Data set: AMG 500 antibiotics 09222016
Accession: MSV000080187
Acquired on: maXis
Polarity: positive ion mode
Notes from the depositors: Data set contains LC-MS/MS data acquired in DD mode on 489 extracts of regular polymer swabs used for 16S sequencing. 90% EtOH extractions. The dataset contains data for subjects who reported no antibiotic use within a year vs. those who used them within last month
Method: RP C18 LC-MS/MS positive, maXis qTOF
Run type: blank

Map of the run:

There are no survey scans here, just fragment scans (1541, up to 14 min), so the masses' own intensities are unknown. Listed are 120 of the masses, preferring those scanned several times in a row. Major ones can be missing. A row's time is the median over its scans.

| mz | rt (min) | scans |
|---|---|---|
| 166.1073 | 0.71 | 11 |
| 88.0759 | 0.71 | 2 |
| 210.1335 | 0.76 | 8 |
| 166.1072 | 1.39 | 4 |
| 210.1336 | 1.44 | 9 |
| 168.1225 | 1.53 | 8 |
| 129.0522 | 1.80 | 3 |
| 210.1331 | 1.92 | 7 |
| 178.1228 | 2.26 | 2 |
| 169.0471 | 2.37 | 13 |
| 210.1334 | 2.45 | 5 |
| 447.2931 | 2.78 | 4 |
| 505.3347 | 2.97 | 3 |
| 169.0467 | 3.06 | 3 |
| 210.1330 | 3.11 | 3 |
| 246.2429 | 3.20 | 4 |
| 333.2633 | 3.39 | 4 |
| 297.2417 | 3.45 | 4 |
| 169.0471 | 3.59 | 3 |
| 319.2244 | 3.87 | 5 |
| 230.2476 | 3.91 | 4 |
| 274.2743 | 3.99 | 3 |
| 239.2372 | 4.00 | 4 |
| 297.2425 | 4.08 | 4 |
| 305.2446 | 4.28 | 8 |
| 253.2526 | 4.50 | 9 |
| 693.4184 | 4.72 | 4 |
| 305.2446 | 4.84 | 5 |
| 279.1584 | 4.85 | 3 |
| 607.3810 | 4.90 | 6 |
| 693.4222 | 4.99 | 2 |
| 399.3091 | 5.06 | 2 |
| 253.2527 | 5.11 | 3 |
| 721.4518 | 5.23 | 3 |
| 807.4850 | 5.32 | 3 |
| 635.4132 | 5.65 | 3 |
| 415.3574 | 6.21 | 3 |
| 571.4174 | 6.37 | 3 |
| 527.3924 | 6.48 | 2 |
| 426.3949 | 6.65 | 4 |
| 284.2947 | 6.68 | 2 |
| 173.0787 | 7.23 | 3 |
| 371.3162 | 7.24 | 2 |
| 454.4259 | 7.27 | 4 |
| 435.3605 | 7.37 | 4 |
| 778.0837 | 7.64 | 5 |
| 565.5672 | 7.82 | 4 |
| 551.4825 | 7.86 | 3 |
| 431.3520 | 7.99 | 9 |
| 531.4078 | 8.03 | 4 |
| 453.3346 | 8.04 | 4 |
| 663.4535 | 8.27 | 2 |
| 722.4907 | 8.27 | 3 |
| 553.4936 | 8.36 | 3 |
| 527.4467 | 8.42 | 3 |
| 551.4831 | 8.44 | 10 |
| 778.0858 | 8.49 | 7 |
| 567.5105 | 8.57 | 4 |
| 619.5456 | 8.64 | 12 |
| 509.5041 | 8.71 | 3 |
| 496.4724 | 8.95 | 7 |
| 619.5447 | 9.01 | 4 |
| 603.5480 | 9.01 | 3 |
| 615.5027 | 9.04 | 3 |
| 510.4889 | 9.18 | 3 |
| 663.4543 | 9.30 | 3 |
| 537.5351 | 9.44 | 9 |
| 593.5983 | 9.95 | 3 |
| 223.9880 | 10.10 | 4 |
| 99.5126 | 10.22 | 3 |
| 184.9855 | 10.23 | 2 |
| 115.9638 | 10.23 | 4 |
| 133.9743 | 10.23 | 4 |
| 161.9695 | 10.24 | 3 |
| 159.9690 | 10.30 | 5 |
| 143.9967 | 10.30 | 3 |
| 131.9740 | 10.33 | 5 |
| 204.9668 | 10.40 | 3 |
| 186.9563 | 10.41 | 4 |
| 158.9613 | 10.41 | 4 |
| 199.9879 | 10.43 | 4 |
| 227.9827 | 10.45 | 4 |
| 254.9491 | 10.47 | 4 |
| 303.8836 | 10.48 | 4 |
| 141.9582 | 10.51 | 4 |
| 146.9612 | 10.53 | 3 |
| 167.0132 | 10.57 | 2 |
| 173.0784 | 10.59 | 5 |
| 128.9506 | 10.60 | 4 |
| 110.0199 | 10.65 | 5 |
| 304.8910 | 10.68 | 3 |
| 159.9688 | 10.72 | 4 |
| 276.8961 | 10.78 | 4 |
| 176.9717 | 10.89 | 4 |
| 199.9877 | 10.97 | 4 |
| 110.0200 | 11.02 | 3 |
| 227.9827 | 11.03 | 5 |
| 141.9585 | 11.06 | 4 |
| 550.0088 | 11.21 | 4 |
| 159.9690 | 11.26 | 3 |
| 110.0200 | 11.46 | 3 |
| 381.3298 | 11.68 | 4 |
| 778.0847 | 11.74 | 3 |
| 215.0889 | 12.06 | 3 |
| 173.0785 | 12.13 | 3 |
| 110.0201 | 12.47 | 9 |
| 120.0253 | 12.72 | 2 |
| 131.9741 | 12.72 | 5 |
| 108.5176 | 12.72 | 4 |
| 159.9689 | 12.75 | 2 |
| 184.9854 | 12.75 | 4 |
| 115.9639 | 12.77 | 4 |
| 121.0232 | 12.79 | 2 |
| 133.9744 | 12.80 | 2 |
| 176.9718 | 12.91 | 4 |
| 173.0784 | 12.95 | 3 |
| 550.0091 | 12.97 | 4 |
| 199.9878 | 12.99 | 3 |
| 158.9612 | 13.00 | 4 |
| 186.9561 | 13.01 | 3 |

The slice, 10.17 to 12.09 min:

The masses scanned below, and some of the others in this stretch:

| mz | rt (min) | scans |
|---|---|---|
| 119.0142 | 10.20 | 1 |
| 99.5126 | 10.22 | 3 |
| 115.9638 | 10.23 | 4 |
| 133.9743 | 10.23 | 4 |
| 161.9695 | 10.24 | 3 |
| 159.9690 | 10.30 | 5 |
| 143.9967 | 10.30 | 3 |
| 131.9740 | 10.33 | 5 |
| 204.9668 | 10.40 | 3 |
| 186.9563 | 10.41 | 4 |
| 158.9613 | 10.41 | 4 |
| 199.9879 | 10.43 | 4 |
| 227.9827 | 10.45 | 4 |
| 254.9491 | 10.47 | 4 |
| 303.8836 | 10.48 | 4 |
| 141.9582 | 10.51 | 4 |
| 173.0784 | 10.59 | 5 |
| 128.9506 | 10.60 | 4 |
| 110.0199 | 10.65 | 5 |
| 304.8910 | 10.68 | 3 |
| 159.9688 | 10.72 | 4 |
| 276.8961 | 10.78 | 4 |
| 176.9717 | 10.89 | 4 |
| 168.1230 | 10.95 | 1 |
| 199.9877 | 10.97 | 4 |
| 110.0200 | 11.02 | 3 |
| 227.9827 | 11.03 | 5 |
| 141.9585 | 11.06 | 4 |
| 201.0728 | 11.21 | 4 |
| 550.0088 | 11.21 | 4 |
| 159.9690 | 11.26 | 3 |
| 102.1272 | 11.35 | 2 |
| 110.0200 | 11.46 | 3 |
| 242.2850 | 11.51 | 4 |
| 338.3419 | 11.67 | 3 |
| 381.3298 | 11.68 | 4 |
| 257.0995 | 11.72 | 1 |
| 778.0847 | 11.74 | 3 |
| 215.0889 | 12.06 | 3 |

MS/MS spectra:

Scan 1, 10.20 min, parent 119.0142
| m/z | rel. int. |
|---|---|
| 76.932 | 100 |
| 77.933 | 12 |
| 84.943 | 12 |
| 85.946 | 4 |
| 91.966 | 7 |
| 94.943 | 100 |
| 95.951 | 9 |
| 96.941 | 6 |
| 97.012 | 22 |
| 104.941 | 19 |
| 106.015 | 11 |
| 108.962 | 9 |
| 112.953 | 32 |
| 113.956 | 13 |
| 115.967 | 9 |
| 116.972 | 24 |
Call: Likely inorganic or metal-containing ion. Estimated probability 0.80.

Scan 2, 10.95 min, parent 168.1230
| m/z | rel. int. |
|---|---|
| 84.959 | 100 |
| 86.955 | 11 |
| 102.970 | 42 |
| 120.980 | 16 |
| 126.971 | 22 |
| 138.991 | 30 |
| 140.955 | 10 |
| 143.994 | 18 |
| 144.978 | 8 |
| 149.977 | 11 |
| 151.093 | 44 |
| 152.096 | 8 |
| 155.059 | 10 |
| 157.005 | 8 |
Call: C6H18NO4+; most likely C6H14O4 as [M+NH4]+. No structure assigned. Much of the strong signal is not assigned to this ion.

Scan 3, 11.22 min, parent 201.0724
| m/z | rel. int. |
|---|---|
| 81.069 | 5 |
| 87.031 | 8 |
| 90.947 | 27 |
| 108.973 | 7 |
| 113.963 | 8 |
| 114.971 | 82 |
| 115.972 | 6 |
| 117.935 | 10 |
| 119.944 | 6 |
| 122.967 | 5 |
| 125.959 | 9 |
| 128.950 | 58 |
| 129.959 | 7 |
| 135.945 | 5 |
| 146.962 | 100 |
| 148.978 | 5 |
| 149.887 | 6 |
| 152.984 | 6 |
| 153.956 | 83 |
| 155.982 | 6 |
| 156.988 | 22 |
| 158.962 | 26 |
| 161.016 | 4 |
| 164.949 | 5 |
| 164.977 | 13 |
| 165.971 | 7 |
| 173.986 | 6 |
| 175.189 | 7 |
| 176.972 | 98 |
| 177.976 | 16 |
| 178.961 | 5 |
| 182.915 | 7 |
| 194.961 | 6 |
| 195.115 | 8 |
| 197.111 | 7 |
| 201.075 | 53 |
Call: Likely inorganic or metal-containing ion. Estimated probability 0.80.

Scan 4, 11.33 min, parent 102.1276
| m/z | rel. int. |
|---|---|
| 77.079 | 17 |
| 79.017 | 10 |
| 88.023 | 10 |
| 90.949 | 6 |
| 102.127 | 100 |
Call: The ion is C6H16N+.

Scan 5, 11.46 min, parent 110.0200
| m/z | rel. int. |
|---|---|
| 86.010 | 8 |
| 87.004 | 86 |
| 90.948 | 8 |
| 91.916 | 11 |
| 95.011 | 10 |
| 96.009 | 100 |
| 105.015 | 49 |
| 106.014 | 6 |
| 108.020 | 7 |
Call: Likely inorganic or metal-containing ion. A better scan would help confirm this. Estimated probability 0.90.

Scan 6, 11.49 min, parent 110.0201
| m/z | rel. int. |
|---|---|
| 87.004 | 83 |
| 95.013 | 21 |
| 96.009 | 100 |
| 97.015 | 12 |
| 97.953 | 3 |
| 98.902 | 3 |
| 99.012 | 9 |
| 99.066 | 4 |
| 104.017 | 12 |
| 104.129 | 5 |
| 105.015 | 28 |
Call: Likely inorganic or metal-containing ion. A better scan would help confirm this. Estimated probability 0.90.

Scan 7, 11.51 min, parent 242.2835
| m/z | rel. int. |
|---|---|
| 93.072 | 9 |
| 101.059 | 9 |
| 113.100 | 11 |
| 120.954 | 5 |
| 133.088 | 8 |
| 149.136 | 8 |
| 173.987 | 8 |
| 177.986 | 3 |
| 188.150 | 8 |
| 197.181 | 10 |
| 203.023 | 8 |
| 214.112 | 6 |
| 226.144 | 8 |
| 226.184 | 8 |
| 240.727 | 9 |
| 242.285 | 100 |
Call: Ion formula probably C16H36N+. A better scan would help confirm this.

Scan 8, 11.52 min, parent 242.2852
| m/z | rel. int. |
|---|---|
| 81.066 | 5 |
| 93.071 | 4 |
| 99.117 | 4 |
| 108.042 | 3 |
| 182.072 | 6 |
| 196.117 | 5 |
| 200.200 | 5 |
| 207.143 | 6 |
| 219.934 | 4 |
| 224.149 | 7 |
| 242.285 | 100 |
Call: Ion formula probably C16H36N+.

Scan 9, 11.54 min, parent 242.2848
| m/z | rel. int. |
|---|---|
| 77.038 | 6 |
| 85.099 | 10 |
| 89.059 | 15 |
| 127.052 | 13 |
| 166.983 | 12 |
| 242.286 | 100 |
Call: The ion is C16H36N+.

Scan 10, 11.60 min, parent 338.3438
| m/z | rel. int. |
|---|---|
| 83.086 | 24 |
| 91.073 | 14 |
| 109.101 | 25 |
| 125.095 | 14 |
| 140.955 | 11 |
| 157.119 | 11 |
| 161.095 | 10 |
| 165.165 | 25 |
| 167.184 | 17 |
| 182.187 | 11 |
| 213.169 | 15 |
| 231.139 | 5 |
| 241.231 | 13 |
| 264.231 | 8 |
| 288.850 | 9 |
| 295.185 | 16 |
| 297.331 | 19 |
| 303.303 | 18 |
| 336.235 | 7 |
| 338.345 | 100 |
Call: Candidate ion formulas, none certain: C22H44NO+, score 0.36. Small ions: 165.165 C12H21+, 109.101 C8H13+, 83.086 C6H11+.

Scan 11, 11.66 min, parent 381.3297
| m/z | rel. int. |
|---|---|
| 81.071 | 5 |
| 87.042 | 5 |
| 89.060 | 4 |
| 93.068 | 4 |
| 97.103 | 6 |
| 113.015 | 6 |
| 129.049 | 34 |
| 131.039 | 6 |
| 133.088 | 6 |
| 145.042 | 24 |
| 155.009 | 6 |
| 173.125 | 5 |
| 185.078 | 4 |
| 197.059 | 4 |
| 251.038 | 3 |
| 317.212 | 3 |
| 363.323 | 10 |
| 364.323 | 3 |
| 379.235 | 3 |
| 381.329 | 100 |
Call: Small ions: 89.060 C4H9O2+, 81.071 C6H9+.

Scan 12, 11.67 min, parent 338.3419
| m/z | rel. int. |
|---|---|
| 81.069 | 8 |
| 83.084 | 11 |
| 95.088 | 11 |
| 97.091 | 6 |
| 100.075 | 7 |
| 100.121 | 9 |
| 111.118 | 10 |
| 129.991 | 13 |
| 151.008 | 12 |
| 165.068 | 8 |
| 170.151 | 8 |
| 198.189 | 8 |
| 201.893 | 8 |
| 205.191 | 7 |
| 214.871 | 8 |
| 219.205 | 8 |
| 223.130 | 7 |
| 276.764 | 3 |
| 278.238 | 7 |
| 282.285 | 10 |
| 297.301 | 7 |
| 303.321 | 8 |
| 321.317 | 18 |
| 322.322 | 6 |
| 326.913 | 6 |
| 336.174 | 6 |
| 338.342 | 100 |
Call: Ion formula probably C22H44NO+.

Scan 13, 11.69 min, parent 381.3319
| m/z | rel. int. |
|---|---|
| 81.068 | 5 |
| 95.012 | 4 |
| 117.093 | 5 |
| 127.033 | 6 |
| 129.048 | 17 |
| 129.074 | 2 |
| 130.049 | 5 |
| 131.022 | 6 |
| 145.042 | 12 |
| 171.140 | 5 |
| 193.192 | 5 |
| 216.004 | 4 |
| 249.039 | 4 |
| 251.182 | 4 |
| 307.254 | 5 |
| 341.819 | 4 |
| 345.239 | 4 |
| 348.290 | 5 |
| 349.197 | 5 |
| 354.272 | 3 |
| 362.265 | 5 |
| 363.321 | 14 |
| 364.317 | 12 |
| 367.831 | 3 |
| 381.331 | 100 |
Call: Losses from the precursor: H2O to 363.321. Small ions: 95.012 C5H3O2+.

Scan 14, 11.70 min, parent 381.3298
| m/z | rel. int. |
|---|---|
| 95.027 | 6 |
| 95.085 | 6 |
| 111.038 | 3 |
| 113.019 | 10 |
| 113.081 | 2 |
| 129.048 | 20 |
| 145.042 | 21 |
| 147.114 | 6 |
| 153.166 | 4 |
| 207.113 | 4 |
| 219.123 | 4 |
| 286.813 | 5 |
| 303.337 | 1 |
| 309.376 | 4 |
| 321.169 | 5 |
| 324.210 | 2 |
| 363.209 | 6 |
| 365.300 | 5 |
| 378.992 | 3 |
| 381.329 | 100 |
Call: Small ions: 113.081 C4H9N4+, 95.085 C7H11+.

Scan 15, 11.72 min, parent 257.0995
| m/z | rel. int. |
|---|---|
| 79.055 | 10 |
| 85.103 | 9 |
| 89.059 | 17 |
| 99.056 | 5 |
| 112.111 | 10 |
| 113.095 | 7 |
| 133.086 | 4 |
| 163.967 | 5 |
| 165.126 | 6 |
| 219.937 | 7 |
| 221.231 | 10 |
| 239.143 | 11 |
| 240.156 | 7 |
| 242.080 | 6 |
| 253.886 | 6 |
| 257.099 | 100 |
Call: Small ions: 133.086 C6H13O3+, 89.059 C4H9O2+, 79.055 C6H7+. Often a marker: 133.086 (polyethylene glycol unit), 89.059 (polyethylene glycol unit); isomers are possible.

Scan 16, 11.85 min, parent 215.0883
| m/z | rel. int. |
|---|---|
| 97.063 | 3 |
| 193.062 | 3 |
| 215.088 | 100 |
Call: Ion formula probably C14H15S+. A better scan would help confirm this.

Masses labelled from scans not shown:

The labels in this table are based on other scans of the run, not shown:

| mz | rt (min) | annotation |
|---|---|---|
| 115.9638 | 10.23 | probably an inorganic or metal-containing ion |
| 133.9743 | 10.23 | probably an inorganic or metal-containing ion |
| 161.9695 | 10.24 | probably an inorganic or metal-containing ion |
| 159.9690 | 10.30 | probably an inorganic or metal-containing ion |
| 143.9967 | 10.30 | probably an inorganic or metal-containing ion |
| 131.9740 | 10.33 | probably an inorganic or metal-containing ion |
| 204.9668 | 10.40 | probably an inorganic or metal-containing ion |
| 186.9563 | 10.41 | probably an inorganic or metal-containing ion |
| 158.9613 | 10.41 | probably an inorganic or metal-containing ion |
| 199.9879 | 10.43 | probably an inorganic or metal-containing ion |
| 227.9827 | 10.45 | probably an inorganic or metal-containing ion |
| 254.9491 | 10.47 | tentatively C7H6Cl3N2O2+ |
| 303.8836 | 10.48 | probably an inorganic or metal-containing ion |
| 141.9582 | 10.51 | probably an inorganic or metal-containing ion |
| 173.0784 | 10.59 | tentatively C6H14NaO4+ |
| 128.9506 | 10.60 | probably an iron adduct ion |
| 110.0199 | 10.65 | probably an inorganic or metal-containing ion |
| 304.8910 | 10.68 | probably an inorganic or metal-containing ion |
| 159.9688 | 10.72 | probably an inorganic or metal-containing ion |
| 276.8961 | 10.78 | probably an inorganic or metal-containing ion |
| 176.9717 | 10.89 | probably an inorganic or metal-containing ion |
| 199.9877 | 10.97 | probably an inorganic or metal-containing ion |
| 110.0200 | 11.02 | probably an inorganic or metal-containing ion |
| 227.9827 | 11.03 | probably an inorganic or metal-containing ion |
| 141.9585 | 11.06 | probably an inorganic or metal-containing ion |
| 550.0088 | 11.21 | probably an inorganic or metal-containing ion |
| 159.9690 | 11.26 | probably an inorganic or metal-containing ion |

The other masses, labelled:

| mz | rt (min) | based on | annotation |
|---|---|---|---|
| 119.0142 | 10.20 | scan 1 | probably an inorganic or metal-containing ion |
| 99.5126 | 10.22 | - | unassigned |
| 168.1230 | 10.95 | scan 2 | probably C6H14O4 [M+NH4]+ (the spectrum may be mixed) |
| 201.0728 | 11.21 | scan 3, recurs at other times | probably an inorganic or metal-containing ion (perhaps background, or a peak's tail) |
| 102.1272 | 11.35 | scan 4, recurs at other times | probably C6H16N+ (perhaps background, or a peak's tail) |
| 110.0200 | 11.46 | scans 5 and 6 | probably an inorganic or metal-containing ion |
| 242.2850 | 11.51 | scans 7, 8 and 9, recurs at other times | tentatively C16H36N+ (perhaps background, or a peak's tail) |
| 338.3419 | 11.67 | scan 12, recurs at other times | tentatively C22H44NO+ (perhaps background, or a peak's tail) |
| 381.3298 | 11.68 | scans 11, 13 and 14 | unassigned |
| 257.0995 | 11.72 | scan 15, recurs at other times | unassigned (perhaps background, or a peak's tail) |
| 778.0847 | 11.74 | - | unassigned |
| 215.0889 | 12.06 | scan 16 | tentatively C14H15S+ |